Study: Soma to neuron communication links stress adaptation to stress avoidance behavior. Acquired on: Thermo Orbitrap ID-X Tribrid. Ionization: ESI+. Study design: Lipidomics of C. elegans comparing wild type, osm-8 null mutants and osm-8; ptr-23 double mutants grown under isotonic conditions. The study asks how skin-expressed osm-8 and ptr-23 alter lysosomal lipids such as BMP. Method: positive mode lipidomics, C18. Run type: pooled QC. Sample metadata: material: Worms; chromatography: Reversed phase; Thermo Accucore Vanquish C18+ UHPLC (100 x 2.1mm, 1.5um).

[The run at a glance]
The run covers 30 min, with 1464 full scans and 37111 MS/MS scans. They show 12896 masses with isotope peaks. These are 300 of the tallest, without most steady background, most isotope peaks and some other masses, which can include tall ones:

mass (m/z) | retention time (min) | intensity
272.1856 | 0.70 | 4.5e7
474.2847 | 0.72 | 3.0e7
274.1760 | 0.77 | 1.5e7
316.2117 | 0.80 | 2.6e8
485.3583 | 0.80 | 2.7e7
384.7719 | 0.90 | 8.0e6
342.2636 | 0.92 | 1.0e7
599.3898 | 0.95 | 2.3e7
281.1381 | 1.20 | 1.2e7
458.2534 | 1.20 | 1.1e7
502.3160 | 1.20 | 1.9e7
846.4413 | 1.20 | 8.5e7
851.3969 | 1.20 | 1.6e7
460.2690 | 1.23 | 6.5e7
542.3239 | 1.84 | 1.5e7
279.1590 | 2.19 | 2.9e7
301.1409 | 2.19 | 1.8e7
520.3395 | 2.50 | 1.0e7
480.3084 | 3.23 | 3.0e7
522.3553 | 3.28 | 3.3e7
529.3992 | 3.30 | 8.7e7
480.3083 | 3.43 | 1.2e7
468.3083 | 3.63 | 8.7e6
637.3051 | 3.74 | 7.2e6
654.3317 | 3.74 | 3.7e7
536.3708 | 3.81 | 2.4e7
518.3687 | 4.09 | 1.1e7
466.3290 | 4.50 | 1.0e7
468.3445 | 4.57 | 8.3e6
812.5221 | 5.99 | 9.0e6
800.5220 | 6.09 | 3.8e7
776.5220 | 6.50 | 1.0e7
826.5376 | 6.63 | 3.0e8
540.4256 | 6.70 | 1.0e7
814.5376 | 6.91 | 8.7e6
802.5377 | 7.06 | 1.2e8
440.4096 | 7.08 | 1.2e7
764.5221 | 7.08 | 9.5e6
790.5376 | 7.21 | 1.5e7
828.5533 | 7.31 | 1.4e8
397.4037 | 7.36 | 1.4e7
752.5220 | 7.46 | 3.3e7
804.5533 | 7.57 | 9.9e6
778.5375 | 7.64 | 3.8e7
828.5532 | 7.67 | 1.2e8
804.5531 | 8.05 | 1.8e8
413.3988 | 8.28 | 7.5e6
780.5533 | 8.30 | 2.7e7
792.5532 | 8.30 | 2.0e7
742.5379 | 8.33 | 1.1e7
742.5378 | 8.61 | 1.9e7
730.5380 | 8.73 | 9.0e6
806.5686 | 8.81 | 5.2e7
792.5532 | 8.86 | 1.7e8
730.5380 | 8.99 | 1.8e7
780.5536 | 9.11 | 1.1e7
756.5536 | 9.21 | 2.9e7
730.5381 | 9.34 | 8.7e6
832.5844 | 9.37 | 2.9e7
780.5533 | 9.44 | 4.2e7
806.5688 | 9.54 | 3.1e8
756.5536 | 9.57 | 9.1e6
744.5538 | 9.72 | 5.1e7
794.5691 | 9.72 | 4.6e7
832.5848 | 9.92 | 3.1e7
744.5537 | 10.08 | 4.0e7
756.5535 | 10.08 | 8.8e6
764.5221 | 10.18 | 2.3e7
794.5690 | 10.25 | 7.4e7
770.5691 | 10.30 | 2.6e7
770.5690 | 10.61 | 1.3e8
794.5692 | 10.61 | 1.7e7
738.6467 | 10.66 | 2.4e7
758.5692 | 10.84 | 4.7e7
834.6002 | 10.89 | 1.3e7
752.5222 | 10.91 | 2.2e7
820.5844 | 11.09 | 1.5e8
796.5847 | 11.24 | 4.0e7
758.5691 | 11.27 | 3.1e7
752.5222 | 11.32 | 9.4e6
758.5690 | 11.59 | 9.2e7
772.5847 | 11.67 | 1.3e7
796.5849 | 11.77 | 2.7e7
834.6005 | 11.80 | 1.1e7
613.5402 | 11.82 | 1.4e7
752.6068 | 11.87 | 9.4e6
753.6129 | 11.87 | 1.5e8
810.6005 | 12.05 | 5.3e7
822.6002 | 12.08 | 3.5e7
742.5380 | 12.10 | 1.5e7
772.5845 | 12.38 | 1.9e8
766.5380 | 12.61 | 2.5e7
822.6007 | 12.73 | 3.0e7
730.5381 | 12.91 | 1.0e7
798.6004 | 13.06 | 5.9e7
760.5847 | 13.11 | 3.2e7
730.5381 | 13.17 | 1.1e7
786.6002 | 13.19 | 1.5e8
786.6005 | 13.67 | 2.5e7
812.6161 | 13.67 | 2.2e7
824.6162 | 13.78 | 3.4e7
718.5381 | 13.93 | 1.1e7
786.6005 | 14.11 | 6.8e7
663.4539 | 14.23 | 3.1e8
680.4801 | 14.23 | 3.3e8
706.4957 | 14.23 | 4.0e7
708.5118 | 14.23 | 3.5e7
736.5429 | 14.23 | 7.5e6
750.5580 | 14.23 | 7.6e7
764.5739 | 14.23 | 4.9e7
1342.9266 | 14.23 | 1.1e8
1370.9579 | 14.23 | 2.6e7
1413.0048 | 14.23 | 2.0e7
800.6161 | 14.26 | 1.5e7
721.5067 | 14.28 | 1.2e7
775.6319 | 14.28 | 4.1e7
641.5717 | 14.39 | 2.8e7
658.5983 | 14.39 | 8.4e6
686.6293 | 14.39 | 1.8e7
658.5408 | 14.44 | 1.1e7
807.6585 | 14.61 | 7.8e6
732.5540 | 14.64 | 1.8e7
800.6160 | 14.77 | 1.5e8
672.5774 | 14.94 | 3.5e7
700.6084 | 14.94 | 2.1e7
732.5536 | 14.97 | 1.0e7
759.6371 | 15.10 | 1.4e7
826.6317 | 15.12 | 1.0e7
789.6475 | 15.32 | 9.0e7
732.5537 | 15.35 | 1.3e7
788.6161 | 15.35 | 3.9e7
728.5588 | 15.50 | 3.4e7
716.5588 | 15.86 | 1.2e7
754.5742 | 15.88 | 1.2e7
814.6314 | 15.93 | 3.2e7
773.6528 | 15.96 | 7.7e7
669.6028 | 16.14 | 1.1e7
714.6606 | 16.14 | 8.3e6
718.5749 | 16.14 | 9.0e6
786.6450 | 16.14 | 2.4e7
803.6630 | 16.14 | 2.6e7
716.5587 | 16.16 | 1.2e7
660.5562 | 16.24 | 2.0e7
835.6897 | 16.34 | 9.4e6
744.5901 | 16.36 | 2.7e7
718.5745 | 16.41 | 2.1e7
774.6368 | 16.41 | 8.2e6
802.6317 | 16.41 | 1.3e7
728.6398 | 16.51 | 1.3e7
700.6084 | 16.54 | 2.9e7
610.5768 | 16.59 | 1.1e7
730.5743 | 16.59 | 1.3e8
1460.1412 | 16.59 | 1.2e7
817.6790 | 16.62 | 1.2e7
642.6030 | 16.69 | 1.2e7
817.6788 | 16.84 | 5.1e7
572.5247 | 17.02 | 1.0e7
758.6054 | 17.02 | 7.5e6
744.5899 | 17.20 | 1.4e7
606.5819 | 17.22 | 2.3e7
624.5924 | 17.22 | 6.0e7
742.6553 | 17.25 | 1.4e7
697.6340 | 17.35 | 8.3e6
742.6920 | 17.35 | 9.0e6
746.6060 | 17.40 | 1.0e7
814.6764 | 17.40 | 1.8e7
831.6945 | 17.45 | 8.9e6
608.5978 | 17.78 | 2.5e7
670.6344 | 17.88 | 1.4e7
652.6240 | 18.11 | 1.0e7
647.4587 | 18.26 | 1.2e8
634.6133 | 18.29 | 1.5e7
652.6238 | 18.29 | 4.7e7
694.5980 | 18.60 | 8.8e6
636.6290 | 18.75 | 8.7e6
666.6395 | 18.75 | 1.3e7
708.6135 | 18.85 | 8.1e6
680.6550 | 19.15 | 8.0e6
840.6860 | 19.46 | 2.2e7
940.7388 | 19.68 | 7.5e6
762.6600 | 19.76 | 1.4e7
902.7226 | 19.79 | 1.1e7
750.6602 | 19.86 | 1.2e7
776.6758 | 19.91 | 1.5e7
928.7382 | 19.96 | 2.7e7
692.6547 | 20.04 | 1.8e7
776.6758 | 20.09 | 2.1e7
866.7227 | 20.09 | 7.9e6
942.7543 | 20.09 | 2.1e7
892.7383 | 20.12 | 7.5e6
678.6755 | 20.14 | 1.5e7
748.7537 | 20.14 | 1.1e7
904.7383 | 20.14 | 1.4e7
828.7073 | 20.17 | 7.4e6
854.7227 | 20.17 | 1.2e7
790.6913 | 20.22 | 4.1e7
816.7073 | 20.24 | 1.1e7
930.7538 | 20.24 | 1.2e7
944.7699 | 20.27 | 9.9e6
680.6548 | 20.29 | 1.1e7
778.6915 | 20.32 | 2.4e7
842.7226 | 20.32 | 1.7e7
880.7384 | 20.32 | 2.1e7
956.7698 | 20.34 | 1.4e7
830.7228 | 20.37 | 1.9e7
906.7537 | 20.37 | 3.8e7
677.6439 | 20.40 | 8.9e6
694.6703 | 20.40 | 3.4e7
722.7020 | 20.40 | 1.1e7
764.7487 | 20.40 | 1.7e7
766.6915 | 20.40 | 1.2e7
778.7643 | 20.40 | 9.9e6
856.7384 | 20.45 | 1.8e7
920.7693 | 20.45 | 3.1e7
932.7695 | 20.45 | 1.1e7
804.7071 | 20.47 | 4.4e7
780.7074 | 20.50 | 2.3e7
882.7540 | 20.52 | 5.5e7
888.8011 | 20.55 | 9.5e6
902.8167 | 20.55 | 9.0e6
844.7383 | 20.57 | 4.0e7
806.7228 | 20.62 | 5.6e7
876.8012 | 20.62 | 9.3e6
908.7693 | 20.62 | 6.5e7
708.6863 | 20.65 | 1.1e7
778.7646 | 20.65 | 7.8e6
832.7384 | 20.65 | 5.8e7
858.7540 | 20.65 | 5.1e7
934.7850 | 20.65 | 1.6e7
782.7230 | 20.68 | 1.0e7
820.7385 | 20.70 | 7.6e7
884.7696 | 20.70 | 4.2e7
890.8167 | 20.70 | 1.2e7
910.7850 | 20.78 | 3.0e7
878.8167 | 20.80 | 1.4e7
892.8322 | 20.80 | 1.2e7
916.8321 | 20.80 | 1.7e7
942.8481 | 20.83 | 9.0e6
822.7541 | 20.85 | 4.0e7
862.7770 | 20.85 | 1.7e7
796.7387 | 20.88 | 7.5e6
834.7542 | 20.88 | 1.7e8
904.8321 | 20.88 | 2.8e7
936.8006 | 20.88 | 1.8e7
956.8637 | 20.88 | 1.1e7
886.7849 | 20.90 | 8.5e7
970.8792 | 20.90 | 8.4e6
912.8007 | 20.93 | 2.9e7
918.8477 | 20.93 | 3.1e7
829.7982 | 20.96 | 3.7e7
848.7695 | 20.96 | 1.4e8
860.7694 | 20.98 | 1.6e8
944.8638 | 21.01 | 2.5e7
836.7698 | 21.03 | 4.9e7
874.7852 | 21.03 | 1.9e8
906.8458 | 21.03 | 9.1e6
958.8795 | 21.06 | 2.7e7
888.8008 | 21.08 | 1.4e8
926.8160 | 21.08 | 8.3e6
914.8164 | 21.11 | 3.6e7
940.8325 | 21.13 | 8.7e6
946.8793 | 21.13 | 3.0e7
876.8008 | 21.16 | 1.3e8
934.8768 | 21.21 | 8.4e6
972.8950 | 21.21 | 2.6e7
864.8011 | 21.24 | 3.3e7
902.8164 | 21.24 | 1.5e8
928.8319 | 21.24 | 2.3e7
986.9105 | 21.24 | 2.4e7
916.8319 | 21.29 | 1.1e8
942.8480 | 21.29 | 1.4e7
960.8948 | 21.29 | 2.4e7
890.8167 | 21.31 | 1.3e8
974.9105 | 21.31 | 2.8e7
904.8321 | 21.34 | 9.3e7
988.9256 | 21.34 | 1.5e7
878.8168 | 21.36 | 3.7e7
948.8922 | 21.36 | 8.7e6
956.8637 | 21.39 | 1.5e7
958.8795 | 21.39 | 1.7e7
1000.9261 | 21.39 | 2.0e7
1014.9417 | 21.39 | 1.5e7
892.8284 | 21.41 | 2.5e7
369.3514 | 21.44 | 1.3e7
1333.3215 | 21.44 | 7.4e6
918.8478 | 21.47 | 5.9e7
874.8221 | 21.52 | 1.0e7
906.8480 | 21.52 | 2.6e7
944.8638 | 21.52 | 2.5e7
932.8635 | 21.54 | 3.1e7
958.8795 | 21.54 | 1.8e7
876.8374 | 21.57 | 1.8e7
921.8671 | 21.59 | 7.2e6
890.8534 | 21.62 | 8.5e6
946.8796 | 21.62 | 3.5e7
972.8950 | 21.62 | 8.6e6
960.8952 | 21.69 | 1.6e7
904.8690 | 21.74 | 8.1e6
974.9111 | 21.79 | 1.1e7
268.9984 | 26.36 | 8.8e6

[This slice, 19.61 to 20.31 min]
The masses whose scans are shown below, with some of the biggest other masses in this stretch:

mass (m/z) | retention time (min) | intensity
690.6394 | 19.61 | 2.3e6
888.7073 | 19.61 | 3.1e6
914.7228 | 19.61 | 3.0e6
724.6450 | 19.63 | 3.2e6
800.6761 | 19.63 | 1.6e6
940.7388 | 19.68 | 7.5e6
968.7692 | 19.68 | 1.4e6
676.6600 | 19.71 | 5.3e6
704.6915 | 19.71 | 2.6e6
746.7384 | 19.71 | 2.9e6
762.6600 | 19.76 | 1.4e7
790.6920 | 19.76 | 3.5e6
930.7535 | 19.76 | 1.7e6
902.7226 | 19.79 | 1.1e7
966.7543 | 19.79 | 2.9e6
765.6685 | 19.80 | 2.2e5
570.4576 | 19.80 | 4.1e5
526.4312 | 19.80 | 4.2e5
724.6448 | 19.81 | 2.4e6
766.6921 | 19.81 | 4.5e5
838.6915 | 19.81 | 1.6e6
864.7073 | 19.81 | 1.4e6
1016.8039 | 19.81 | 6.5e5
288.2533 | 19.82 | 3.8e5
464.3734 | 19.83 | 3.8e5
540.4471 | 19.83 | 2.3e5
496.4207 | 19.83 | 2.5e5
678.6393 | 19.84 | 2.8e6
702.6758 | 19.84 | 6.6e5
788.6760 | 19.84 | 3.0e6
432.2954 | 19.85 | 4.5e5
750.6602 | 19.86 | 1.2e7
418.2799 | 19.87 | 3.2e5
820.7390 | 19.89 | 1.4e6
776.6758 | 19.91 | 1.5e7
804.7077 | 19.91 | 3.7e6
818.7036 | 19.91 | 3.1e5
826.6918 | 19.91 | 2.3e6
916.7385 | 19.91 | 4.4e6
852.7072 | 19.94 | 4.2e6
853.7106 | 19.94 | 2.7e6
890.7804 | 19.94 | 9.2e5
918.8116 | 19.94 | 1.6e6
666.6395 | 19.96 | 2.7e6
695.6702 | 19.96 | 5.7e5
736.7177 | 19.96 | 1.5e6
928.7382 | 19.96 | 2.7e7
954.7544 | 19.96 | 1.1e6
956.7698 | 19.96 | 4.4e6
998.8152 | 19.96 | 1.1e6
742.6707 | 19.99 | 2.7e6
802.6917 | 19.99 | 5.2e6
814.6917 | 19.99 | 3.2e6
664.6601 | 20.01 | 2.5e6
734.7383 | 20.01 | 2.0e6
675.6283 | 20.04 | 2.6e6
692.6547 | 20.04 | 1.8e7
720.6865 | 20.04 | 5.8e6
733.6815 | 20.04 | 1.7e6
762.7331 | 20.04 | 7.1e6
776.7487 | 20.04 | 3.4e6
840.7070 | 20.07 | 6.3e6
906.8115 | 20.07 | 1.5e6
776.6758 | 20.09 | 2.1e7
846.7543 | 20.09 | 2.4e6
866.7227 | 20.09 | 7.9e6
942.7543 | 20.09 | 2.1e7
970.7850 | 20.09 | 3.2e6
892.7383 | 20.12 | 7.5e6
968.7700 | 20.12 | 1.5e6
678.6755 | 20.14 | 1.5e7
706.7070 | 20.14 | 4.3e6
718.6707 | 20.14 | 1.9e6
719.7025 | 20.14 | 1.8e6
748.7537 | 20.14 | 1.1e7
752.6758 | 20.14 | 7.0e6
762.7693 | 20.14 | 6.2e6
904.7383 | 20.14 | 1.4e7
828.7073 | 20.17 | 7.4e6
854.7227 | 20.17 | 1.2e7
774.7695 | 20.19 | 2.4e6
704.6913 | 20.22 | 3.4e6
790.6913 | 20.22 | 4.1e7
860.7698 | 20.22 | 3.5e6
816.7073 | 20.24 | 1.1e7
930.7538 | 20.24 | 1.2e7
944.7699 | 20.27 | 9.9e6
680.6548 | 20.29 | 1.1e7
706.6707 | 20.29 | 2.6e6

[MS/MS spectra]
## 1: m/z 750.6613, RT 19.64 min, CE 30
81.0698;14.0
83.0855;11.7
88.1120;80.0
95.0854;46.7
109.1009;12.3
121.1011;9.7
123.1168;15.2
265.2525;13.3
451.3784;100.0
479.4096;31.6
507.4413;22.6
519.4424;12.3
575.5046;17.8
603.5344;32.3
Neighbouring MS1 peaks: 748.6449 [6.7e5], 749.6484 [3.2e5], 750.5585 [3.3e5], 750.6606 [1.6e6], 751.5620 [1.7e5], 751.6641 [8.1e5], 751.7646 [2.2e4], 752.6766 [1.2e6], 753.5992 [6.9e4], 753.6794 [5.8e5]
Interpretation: Ion formula C46H88NO6+; adduct and structure open. (p = 1.00).
Peak formulas, by exact mass:
81.0698 = C6H9+
83.0855 = C6H11+
95.0854 = C7H11+
109.1009 = C8H13+
121.1011 = C9H13+
123.1168 = C9H15+
265.2525 = C18H33O+
451.3784 = C28H51O4+
479.4096 = C30H55O4+
507.4413 = C32H59O4+
603.5344 = C39H71O4+

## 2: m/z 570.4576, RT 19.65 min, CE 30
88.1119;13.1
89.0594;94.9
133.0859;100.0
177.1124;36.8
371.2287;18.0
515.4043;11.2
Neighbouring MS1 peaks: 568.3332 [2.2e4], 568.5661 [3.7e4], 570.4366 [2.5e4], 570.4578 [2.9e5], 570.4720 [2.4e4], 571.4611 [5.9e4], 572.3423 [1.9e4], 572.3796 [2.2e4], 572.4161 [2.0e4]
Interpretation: Ion C29H64NO9+, likely [M+NH4]+ of C29H60O9; structure open. (p = 0.94).
Peak formulas, by exact mass:
89.0594 = C4H9O2+
133.0859 = C6H13O3+
177.1124 = C8H17O4+
Structure candidates for C29H60O9 [M+NH4]+, most likely first:
CCCCCCCCCCCC(C)OCCOCCOCCOCCOCCOCCOCCOCCO: 0.26
CCCCCCCCCCCCCOCCOCCOCCOCCOCCOCCOCCOCCO: 0.14
CCCCCCCCCCC(CC)OCCOCCOCCOCCOCCOCCOCCOCCO (in silico): 0.04
CCCCCCC(CCCCCC)OCCOCCOCCOCCOCCOCCOCCOCCO (in silico): 0.03
other: 0.53

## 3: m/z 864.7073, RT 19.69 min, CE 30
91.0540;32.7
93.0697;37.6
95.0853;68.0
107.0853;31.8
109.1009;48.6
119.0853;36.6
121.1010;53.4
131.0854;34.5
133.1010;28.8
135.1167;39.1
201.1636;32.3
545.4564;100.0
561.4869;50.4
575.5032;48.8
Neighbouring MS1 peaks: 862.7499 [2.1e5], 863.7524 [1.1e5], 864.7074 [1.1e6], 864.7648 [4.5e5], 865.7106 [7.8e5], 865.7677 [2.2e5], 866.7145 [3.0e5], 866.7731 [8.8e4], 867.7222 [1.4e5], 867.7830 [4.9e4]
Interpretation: Level 3: TG 52:8 | C55H90O6 | [M+NH4]+. Only the total of carbons and double bonds is known.
Peak formulas, by exact mass:
91.0540 = C7H7+
93.0697 = C7H9+
95.0853 = C7H11+
107.0853 = C8H11+
109.1009 = C8H13+
119.0853 = C9H11+
121.1010 = C9H13+
131.0854 = C10H11+
133.1010 = C10H13+
135.1167 = C10H15+
201.1636 = C15H21+
545.4564 = C35H61O4+
561.4869 = C36H65O4+
575.5032 = C37H67O4+

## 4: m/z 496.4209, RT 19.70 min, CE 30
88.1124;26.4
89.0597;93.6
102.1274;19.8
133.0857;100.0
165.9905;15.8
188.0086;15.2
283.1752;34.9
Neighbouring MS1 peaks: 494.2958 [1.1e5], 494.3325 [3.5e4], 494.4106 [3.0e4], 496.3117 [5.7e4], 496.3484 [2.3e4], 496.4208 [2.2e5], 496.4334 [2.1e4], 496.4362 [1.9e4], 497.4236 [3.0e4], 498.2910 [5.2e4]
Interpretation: Ion formula C26H58NO7+; adduct and structure open. (p = 0.92).
Peak formulas, by exact mass:
283.1752 = C12H27O7+

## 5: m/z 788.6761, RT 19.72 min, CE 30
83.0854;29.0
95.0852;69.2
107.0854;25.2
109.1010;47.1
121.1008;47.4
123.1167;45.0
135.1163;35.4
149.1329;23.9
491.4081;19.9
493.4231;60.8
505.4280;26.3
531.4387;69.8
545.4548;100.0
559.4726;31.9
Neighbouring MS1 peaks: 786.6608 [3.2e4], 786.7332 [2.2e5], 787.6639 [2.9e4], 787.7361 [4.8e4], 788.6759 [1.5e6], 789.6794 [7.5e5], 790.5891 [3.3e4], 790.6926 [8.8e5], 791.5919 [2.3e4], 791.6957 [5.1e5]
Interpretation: Ion formula C49H90NO6+; adduct and structure open. (p = 1.00). Class: Glycerolipids.
Peak formulas, by exact mass:
83.0854 = C6H11+
95.0852 = C7H11+
107.0854 = C8H11+
109.1010 = C8H13+
121.1008 = C9H13+
123.1167 = C9H15+
135.1163 = C10H15+
149.1329 = C11H17+
491.4081 = C31H55O4+
493.4231 = C31H57O4+
531.4387 = C34H59O4+
545.4548 = C35H61O4+
559.4726 = C36H63O4+

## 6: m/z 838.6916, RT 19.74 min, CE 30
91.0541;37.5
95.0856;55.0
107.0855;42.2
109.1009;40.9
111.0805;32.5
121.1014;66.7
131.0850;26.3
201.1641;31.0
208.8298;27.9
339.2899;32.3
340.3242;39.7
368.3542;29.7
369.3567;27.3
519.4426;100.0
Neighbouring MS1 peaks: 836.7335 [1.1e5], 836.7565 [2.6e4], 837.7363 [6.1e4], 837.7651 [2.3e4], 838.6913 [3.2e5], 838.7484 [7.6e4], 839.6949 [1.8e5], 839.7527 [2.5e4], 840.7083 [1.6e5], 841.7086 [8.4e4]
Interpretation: Ion formula C53H92NO6+; adduct and structure open. (p = 1.00).
Peak formulas, by exact mass:
91.0541 = C7H7+
95.0856 = C7H11+
107.0855 = C8H11+
109.1009 = C8H13+
111.0805 = C7H11O+
121.1014 = C9H13+
131.0850 = C10H11+
201.1641 = C15H21+
519.4426 = C36H57NO+•

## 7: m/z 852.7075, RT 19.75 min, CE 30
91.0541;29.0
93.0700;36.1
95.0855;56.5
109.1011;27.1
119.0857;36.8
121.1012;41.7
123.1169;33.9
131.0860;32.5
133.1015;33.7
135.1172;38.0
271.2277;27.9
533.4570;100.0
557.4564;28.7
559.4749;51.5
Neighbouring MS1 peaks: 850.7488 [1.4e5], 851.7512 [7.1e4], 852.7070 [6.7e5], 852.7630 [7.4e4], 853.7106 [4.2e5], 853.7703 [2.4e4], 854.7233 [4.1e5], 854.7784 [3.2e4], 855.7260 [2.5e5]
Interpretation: Ion formula C54H94NO6+; adduct and structure open. (p = 1.00).
Peak formulas, by exact mass:
91.0541 = C7H7+
93.0700 = C7H9+
95.0855 = C7H11+
109.1011 = C8H13+
119.0857 = C9H11+
121.1012 = C9H13+
123.1169 = C9H15+
131.0860 = C10H11+
133.1015 = C10H13+
135.1172 = C10H15+
533.4570 = C34H61O4+
557.4564 = C36H61O4+
559.4749 = C39H61NO+•

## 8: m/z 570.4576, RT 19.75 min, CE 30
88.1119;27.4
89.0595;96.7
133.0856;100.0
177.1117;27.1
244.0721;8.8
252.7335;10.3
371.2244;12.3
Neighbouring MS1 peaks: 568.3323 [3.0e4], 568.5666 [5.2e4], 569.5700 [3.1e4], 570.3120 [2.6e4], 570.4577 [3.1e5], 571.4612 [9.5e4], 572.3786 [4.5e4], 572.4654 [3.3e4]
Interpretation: Ion formula C29H64NO9+; adduct and structure open. (p = 0.97). Class: Organooxygen compounds.
Peak formulas, by exact mass:
89.0595 = C4H9O2+
133.0856 = C6H13O3+
177.1117 = C8H17O4+

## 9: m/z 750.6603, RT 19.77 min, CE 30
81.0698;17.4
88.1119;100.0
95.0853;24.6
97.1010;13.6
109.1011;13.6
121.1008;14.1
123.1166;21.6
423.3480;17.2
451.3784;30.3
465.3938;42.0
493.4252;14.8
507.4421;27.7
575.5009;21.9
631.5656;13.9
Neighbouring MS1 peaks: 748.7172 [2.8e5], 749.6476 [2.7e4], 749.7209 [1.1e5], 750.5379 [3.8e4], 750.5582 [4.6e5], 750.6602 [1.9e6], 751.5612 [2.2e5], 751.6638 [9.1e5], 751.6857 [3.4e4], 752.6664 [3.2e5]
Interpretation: Ion formula C46H88NO6+; adduct and structure open. (p = 1.00).
Peak formulas, by exact mass:
81.0698 = C6H9+
95.0853 = C7H11+
97.1010 = C7H13+
109.1011 = C8H13+
121.1008 = C9H13+
123.1166 = C9H15+
451.3784 = C28H51O4+
465.3938 = C29H53O4+
493.4252 = C31H57O4+
575.5009 = C37H67O4+
631.5656 = C41H75O4+

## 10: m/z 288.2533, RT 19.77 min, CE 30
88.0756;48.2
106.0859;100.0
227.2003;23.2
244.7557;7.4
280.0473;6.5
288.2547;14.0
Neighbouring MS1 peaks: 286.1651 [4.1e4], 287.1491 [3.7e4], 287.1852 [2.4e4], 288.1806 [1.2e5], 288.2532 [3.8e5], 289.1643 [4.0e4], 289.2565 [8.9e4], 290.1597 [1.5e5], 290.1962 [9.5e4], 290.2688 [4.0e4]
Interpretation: [M+H]+ of C16H33NO3: Lauryl diethanolamide, CCCCCCCCCCCC(=O)N(CCO)CCO, or an isomer much like it. (p = 0.99). Class: Fatty Acyls.
Peak formulas, by exact mass:
88.0756 = C4H10NO+
106.0859 = C4H12NO2+
227.2003 = C14H27O2+ loss of C2H7NO
288.2547 = C16H34NO3+ (precursor)
Structure candidates for C16H33NO3 [M+H]+, most likely first:
Lauryl diethanolamide, CCCCCCCCCCCC(=O)N(CCO)CCO: 0.16
other: 0.84

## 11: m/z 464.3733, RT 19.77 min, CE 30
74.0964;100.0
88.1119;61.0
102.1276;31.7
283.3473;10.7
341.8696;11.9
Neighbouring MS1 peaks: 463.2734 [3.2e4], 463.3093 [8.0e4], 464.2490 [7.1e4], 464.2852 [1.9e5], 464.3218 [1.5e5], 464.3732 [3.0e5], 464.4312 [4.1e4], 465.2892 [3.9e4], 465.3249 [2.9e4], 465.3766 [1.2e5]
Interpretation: Ion formula C28H50NO4+; adduct and structure open. (p = 0.98).
Peak formulas, by exact mass:
74.0964 = C4H12N+
88.1119 = C5H14N+
102.1276 = C6H16N+

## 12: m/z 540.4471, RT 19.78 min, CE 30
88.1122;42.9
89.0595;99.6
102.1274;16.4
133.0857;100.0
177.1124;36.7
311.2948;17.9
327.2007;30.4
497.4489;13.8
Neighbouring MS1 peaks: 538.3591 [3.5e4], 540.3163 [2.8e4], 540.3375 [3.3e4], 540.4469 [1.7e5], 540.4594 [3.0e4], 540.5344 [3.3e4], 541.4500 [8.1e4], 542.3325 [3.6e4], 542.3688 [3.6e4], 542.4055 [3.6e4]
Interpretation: Ion formula C28H62NO8+; adduct and structure open. (p = 0.98).
Peak formulas, by exact mass:
327.2007 = C14H31O8+

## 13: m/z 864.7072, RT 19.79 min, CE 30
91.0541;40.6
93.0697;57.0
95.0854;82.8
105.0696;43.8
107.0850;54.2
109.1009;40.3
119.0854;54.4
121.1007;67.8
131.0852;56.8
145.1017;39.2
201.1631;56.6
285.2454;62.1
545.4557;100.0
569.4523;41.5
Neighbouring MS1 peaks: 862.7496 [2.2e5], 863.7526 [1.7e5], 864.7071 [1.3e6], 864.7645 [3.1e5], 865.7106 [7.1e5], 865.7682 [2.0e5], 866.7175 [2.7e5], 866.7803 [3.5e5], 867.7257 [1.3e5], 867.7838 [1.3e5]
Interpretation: Ion formula C55H94NO6+; adduct and structure open. (p = 0.99).
Peak formulas, by exact mass:
91.0541 = C7H7+
93.0697 = C7H9+
95.0854 = C7H11+
105.0696 = C8H9+
107.0850 = C8H11+
109.1009 = C8H13+
119.0854 = C9H11+
121.1007 = C9H13+
131.0852 = C10H11+
145.1017 = C11H13+
201.1631 = C15H21+
285.2454 = C20H31N+•
545.4557 = C35H61O4+

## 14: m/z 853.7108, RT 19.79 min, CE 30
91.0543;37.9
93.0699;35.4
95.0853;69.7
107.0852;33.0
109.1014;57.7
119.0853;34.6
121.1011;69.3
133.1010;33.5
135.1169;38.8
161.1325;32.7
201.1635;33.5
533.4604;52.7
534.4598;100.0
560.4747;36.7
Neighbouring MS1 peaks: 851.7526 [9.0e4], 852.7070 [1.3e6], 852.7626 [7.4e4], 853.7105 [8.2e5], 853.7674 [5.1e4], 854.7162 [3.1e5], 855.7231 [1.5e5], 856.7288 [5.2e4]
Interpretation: Ion formula probably C54H94NO6+. What was isolated is the M+1 isotope of that ion. (p = 0.74)

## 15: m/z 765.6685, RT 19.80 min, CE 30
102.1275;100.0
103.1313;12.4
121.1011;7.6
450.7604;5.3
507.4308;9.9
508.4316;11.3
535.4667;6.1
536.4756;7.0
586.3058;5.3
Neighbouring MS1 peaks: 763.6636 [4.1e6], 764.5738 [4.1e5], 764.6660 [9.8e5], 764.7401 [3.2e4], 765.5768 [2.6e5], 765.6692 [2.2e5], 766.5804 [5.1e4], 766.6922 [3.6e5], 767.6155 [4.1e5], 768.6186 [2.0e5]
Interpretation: Low-mass fragments fit 121.1011 C9H13+, 102.1275 C6H16N+. The spectrum may be mixed.

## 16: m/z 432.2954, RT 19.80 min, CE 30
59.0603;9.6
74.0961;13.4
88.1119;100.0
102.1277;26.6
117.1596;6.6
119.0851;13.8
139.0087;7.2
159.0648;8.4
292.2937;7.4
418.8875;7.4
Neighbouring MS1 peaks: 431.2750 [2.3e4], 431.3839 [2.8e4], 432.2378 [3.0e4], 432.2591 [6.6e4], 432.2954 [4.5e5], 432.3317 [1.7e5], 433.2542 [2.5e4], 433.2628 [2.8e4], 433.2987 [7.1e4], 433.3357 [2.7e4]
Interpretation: Ion formula probably C22H42NO7+. (p = 0.72).
Peak formulas, by exact mass:
74.0961 = C4H12N+
88.1119 = C5H14N+
102.1277 = C6H16N+
119.0851 = C9H11+
159.0648 = C7H11O4+
Structure candidates for C22H38O7 [M+NH4]+, most likely first:
Ascorbyl palmitate, CCCCCCCCCCCCCCCC(=O)OCC(O)C1OC(=O)C(O)=C1O: 0.14
other: 0.86

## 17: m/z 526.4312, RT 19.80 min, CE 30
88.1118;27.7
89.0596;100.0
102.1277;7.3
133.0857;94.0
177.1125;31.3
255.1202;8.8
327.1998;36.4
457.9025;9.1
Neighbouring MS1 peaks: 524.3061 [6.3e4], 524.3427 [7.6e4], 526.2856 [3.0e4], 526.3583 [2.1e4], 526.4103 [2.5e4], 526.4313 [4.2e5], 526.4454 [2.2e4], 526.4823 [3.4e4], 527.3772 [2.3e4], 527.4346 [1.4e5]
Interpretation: Ion formula C27H60NO8+; adduct and structure open. (p = 0.99)

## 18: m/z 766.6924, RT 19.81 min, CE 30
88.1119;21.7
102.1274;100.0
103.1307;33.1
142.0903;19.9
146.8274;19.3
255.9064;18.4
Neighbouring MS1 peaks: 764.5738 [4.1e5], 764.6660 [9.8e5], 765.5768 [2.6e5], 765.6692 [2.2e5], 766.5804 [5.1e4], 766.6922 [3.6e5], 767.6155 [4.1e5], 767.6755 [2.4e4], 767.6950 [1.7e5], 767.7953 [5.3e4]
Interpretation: Ion formula probably C47H92NO6+. This scan alone may not settle the call. (p = 0.83)

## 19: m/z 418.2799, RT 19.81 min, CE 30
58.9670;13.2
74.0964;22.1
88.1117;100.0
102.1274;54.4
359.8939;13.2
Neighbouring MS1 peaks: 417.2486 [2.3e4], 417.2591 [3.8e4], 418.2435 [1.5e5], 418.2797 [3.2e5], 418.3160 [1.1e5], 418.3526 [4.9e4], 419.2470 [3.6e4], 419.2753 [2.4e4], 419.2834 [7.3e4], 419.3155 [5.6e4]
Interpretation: Ion formula probably C21H40NO7+. (p = 0.85).
Peak formulas, by exact mass:
74.0964 = C4H12N+
88.1117 = C5H14N+
102.1274 = C6H16N+

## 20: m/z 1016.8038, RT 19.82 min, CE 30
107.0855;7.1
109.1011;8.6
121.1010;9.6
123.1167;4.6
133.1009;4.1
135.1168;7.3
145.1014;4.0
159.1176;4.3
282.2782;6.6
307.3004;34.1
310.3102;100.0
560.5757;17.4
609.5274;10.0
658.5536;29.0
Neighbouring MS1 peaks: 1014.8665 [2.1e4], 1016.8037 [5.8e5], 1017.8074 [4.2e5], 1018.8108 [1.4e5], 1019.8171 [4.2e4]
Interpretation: Ion formula probably C61H111NO8P+. (p = 0.61).
Peak formulas, by exact mass:
107.0855 = C8H11+
109.1011 = C8H13+
121.1010 = C9H13+
123.1167 = C9H15+
133.1009 = C10H13+
135.1168 = C10H15+
145.1014 = C11H13+
159.1176 = C12H15+
282.2782 = C18H36NO+
310.3102 = C20H40NO+
560.5757 = C38H74NO+
658.5536 = C38H77NO5P+
Structure candidates for C61H110NO8P [M+H]+, most likely first:
CCC=CCC=CCC=CCC=CCC=CCCCC(=O)OC(COCCCCCCCCCCCCC=CCCCC)COP(=O)(O)OCCNC(=O)CCCCCCCCCCCCCCCCC: 0.18
CCC=CCC=CCC=CCC=CCC=CCC=CCCC(=O)OC(COCCCCCCCCCCCCCCCC)COP(=O)(O)OCCNC(=O)CCCCCCCCCCCCCCCCC: 0.04
other: 0.78

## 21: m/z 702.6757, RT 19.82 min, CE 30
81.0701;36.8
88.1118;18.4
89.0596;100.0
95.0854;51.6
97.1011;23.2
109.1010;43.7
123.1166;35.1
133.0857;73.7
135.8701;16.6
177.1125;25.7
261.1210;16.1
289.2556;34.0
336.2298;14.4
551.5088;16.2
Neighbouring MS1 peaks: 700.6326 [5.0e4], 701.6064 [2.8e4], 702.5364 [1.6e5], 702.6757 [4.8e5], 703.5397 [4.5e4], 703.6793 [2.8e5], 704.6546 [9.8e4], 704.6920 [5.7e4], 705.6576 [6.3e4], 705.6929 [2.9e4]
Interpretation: Low-mass fragments fit 133.0857 C6H13O3+, 123.1166 C9H15+, 109.1010 C8H13+, 97.1011 C7H13+, 95.0854 C7H11+, 89.0596 C4H9O2+, 88.1118 C5H14N+, 81.0701 C6H9+. Often a marker: 133.0857 (polyethylene glycol unit), 89.0596 (polyethylene glycol unit); isomers are possible.

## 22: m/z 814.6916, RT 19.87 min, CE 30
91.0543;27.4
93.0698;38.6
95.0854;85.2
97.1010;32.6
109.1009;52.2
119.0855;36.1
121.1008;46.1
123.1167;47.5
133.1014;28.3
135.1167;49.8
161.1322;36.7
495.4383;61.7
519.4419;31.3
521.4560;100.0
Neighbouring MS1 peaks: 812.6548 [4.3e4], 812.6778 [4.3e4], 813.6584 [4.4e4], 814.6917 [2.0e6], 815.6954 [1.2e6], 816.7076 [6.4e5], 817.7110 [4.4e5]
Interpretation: Level 3: TG 48:5 | C51H88O6 | [M+NH4]+.
Peak formulas, by exact mass:
91.0543 = C7H7+
93.0698 = C7H9+
95.0854 = C7H11+
97.1010 = C7H13+
109.1009 = C8H13+
119.0855 = C9H11+
121.1008 = C9H13+
123.1167 = C9H15+
133.1014 = C10H13+
135.1167 = C10H15+
161.1322 = C12H17+
521.4560 = C33H61O4+

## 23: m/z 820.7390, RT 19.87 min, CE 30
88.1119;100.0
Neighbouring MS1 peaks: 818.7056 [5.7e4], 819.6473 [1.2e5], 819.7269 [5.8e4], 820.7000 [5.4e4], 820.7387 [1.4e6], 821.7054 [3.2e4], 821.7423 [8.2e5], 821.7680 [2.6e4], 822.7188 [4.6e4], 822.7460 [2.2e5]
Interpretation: Ion formula C51H98NO6+; adduct and structure open. (p = 0.99)

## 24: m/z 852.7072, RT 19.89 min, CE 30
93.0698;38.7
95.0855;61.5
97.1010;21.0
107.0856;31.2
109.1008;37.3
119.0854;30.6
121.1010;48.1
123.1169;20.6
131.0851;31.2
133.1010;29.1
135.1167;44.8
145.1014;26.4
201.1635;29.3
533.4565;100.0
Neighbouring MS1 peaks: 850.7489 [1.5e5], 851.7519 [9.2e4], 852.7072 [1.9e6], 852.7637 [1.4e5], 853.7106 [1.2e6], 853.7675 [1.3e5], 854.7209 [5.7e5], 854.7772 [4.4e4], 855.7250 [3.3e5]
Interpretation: Ion C54H94NO6+, likely [M+NH4]+ of C54H90O6; structure open. (p = 0.98).
Peak formulas, by exact mass:
93.0698 = C7H9+
95.0855 = C7H11+
97.1010 = C7H13+
107.0856 = C8H11+
109.1008 = C8H13+
119.0854 = C9H11+
121.1010 = C9H13+
123.1169 = C9H15+
131.0851 = C10H11+
133.1010 = C10H13+
135.1167 = C10H15+
145.1014 = C11H13+
201.1635 = C15H21+
533.4565 = C34H61O4+

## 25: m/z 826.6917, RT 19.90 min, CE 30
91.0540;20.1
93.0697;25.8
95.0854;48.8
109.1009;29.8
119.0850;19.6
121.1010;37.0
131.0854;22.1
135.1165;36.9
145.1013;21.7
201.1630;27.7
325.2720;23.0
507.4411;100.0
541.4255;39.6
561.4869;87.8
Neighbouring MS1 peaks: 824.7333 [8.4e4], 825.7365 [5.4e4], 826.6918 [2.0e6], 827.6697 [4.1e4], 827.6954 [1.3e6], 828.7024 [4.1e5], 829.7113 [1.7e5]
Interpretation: Ion C52H92NO6+, likely [M+NH4]+ of C52H88O6; structure open. (p = 1.00).
Peak formulas, by exact mass:
91.0540 = C7H7+
93.0697 = C7H9+
95.0854 = C7H11+
109.1009 = C8H13+
119.0850 = C9H11+
121.1010 = C9H13+
131.0854 = C10H11+
135.1165 = C10H15+
145.1013 = C11H13+
201.1630 = C15H21+
507.4411 = C32H59O4+
541.4255 = C35H57O4+
561.4869 = C36H65O4+

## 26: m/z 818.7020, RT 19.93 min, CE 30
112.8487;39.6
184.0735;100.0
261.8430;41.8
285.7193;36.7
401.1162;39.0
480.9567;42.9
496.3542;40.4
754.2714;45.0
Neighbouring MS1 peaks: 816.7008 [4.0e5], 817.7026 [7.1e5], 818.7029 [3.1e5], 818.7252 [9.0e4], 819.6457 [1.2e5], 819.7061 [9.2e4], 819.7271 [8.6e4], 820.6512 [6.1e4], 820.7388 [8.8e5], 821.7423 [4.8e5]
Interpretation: Level 3: PC O-39:0 | C47H96NO7P | [M+H]+. Sum composition; the individual chains are not resolved.
Peak formulas, by exact mass:
184.0735 = C5H15NO4P+

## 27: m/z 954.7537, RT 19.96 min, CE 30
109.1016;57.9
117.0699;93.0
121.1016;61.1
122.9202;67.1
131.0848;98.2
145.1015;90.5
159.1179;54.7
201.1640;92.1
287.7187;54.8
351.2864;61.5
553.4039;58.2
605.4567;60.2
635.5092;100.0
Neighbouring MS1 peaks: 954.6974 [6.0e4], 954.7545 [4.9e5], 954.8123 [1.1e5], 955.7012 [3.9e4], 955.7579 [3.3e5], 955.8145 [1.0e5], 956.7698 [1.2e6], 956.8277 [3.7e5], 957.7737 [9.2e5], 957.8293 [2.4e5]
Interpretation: Ion formula C62H100NO6+; adduct and structure open. (p = 1.00).
Peak formulas, by exact mass:
109.1016 = C8H13+
117.0699 = C9H9+
121.1016 = C9H13+
131.0848 = C10H11+
145.1015 = C11H13+
201.1640 = C15H21+
553.4039 = C39H53O2+
605.4567 = C40H61O4+
635.5092 = C38H69NO6+•

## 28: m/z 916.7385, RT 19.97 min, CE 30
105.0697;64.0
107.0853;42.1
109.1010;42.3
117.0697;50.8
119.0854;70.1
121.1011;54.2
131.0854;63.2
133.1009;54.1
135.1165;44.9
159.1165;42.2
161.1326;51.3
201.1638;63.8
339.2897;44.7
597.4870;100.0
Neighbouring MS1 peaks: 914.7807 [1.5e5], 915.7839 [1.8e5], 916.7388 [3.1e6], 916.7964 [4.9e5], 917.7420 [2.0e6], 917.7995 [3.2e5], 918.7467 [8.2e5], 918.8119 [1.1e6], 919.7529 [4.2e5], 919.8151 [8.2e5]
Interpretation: Ion formula C59H98NO6+; adduct and structure open. (p = 1.00).
Peak formulas, by exact mass:
105.0697 = C8H9+
107.0853 = C8H11+
109.1010 = C8H13+
117.0697 = C9H9+
119.0854 = C9H11+
121.1011 = C9H13+
131.0854 = C10H11+
133.1009 = C10H13+
135.1165 = C10H15+
159.1165 = C12H15+
161.1326 = C12H17+
201.1638 = C15H21+
339.2897 = C21H39O3+
597.4870 = C39H65O4+

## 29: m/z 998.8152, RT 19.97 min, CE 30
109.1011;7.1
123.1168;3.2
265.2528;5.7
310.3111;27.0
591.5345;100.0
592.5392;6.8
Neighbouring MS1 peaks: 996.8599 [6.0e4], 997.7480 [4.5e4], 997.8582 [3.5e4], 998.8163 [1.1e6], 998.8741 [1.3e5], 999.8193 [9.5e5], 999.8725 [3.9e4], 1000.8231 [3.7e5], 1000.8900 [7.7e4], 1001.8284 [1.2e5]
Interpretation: Ion formula C58H113NO9P+; adduct and structure open. (p = 0.97).
Peak formulas, by exact mass:
109.1011 = C8H13+
265.2528 = C18H33O+
591.5345 = C38H71O4+

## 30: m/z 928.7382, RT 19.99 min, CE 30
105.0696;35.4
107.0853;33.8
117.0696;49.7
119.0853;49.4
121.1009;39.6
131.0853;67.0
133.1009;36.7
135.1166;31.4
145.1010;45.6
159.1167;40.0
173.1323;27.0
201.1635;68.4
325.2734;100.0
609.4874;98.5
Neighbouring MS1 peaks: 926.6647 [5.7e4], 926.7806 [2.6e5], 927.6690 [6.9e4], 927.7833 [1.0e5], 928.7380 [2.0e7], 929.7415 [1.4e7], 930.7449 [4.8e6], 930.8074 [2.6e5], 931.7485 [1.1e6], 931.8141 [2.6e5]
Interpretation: triacylglycerol; TG 57:11; C60H94O6; [M+NH4]+. Only the total of carbons and double bonds is known.
Peak formulas, by exact mass:
105.0696 = C8H9+
107.0853 = C8H11+
117.0696 = C9H9+
119.0853 = C9H11+
121.1009 = C9H13+
131.0853 = C10H11+
133.1009 = C10H13+
135.1166 = C10H15+
145.1010 = C11H13+
159.1167 = C12H15+
173.1323 = C13H17+
201.1635 = C15H21+
325.2734 = C20H37O3+
609.4874 = C40H65O4+

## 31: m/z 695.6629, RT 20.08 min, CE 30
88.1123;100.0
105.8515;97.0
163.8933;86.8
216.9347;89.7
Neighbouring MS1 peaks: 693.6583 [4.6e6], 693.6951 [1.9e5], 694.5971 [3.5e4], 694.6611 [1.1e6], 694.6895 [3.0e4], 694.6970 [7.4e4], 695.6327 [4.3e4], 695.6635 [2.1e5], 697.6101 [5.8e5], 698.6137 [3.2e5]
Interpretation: Likely inorganic or metal-containing ion. (p = 0.65)

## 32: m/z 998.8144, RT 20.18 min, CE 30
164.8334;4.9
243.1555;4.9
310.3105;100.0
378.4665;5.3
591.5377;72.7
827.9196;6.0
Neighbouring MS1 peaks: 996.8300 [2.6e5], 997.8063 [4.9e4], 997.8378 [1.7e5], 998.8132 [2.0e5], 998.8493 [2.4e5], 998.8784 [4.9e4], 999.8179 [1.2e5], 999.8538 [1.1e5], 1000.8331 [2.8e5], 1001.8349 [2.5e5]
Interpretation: Ion formula probably C58H113NO9P+. (p = 0.69) The spectrum may be mixed.
Peak formulas, by exact mass:
310.3105 = C20H40NO+
Structure candidates for C58H112NO9P [M+H]+, most likely first:
CCCCCCC=CCCCCCCCC(=O)OCC(COP(=O)(O)OCCNC(=O)CCCCCCCCCCCCCCCCC)OC(=O)CCCCCCCCCCCCCCCCCC: 0.10
CCCCCCCCC=CCCCCCCCC(=O)OCC(COP(=O)(O)OCCNC(=O)CCCCCCCCCCCCCCCCC)OC(=O)CCCCCCCCCCCCCCCC: 0.05
CCCCCCCCC=CCCCCCCCCCC(=O)OCC(COP(=O)(O)OCCNC(=O)CCCCCCCCCCCCCCCCC)OC(=O)CCCCCCCCCCCCCC: 0.05
CCCCC=CCCCCCCCC(=O)OC(COC(=O)CCCCCCCCCCCCCCCCCCCC)COP(=O)(O)OCCNC(=O)CCCCCCCCCCCCCCCCC: 0.04
CCCCCCC=CCCCCCCCCCC(=O)OCC(COP(=O)(O)OCCNC(=O)CCCCCCCCCCCCCCCCC)OC(=O)CCCCCCCCCCCCCCCC: 0.04
other: 0.72

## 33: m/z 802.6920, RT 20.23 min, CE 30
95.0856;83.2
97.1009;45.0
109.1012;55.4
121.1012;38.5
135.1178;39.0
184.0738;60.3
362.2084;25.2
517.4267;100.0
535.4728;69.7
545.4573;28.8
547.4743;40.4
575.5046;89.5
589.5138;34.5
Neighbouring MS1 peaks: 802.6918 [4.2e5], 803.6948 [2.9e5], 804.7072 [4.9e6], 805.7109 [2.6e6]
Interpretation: triacylglycerol; TG 47:4; C50H88O6; [M+NH4]+.
Peak formulas, by exact mass:
95.0856 = C7H11+
97.1009 = C7H13+
109.1012 = C8H13+
121.1012 = C9H13+
362.2084 = C21H30O5+•

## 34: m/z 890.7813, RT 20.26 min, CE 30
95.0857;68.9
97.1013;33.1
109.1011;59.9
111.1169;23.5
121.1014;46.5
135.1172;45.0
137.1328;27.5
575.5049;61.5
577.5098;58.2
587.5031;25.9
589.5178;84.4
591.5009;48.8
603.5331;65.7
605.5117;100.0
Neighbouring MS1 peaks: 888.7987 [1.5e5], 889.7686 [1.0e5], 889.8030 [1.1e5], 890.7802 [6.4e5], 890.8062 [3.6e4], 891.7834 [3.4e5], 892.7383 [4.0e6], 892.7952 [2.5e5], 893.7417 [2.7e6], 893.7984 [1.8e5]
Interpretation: Ion formula C55H104NO7+; adduct and structure open. (p = 0.96).
Peak formulas, by exact mass:
95.0857 = C7H11+
97.1013 = C7H13+
109.1011 = C8H13+
111.1169 = C8H15+
121.1014 = C9H13+
135.1172 = C10H15+
137.1328 = C10H17+
587.5031 = C38H67O4+
589.5178 = C38H69O4+
603.5331 = C39H71O4+
605.5117 = C38H69O5+

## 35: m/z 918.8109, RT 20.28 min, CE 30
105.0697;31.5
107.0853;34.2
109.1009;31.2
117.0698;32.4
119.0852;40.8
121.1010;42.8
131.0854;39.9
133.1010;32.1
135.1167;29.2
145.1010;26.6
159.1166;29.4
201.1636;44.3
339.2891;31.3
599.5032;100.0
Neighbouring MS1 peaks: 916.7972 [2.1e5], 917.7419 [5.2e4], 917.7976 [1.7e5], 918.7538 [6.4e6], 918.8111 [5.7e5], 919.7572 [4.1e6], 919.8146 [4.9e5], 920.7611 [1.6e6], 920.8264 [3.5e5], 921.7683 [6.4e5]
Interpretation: Low-mass fragments fit 159.1166 C12H15+, 145.1010 C11H13+, 135.1167 C10H15+, 133.1010 C10H13+, 131.0854 C10H11+, 121.1010 C9H13+, 119.0852 C9H11+, 117.0698 C9H9+, 109.1009 C8H13+, 107.0853 C8H11+, 105.0697 C8H9+. The spectrum may be mixed.

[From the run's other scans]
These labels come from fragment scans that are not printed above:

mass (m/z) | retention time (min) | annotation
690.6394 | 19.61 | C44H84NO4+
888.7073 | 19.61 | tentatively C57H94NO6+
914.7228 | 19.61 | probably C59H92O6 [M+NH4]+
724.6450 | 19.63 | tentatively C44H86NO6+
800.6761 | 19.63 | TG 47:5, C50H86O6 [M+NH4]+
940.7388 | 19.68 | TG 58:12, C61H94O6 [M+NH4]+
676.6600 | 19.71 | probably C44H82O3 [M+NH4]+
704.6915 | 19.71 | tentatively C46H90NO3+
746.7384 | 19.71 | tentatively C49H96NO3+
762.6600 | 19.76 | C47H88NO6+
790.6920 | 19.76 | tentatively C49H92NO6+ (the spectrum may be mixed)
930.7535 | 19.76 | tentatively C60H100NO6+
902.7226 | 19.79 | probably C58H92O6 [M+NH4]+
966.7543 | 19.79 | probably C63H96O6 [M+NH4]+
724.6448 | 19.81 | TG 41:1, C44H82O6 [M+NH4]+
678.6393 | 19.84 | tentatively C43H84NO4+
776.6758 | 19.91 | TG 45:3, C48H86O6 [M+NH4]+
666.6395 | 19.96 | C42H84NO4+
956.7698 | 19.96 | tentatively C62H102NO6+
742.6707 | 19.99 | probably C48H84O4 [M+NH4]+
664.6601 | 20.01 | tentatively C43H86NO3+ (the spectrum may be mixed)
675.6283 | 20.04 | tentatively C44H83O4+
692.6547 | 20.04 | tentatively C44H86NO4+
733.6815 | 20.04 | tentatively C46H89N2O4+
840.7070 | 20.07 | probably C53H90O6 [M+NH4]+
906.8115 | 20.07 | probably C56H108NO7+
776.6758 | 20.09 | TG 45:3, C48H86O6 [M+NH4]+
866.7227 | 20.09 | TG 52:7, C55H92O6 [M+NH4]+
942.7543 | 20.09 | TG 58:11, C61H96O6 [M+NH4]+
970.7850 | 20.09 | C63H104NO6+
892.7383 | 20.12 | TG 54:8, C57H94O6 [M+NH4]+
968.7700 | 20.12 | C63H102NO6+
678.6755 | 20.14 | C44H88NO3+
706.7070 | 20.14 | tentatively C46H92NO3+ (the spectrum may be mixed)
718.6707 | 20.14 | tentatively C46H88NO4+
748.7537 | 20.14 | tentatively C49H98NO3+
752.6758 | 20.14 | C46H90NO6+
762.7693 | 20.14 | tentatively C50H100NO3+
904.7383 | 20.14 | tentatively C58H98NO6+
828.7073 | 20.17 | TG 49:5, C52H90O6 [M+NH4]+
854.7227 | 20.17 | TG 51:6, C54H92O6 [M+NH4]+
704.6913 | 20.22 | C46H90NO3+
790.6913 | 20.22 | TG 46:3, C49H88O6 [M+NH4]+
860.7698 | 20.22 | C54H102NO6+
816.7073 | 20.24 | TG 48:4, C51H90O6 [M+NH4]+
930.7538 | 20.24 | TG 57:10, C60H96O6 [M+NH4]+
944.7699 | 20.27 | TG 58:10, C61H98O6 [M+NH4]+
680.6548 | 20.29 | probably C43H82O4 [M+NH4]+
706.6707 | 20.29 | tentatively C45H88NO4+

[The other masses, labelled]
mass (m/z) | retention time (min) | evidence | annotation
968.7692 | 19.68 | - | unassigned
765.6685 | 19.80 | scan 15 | unassigned
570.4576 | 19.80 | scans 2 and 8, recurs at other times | probably C29H60O9 [M+NH4]+ (perhaps background, or a peak's tail)
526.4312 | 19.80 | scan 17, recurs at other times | C27H60NO8+ (perhaps background, or a peak's tail)
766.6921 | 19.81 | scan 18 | tentatively C47H92NO6+
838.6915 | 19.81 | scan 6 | C53H92NO6+
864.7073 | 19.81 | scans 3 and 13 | TG 52:8, C55H90O6 [M+NH4]+
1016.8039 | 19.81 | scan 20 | tentatively C61H111NO8P+
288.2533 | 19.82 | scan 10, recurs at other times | Lauryl diethanolamide or an isomer, C16H33NO3 [M+H]+, usually a lab contaminant (perhaps background, or a peak's tail)
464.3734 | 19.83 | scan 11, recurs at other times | C28H50NO4+ (perhaps background, or a peak's tail)
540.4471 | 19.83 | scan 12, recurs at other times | C28H62NO8+ (perhaps background, or a peak's tail)
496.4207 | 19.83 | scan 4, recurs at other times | C26H58NO7+ (perhaps background, or a peak's tail)
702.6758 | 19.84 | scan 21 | unassigned
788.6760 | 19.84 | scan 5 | C49H90NO6+
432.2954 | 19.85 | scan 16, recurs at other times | tentatively C22H42NO7+ (perhaps background, or a peak's tail)
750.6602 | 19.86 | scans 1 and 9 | C46H88NO6+
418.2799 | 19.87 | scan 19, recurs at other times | tentatively C21H40NO7+ (perhaps background, or a peak's tail)
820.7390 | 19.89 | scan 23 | C51H98NO6+
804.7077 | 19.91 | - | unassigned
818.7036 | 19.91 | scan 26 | PC O-39:0, C47H96NO7P [M+H]+
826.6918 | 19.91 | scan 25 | probably C52H88O6 [M+NH4]+
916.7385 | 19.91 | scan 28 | C59H98NO6+
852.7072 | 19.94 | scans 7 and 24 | probably C54H90O6 [M+NH4]+
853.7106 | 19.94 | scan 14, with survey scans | probably an isotope peak of 852.7072
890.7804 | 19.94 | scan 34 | C55H104NO7+
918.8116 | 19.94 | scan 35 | unassigned
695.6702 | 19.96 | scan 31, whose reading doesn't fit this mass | unassigned
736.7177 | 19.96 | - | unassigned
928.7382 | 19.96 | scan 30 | TG 57:11, C60H94O6 [M+NH4]+
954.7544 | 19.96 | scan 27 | C62H100NO6+
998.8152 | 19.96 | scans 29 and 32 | C58H113NO9P+
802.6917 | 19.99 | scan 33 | TG 47:4, C50H88O6 [M+NH4]+
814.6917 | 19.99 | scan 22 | TG 48:5, C51H88O6 [M+NH4]+
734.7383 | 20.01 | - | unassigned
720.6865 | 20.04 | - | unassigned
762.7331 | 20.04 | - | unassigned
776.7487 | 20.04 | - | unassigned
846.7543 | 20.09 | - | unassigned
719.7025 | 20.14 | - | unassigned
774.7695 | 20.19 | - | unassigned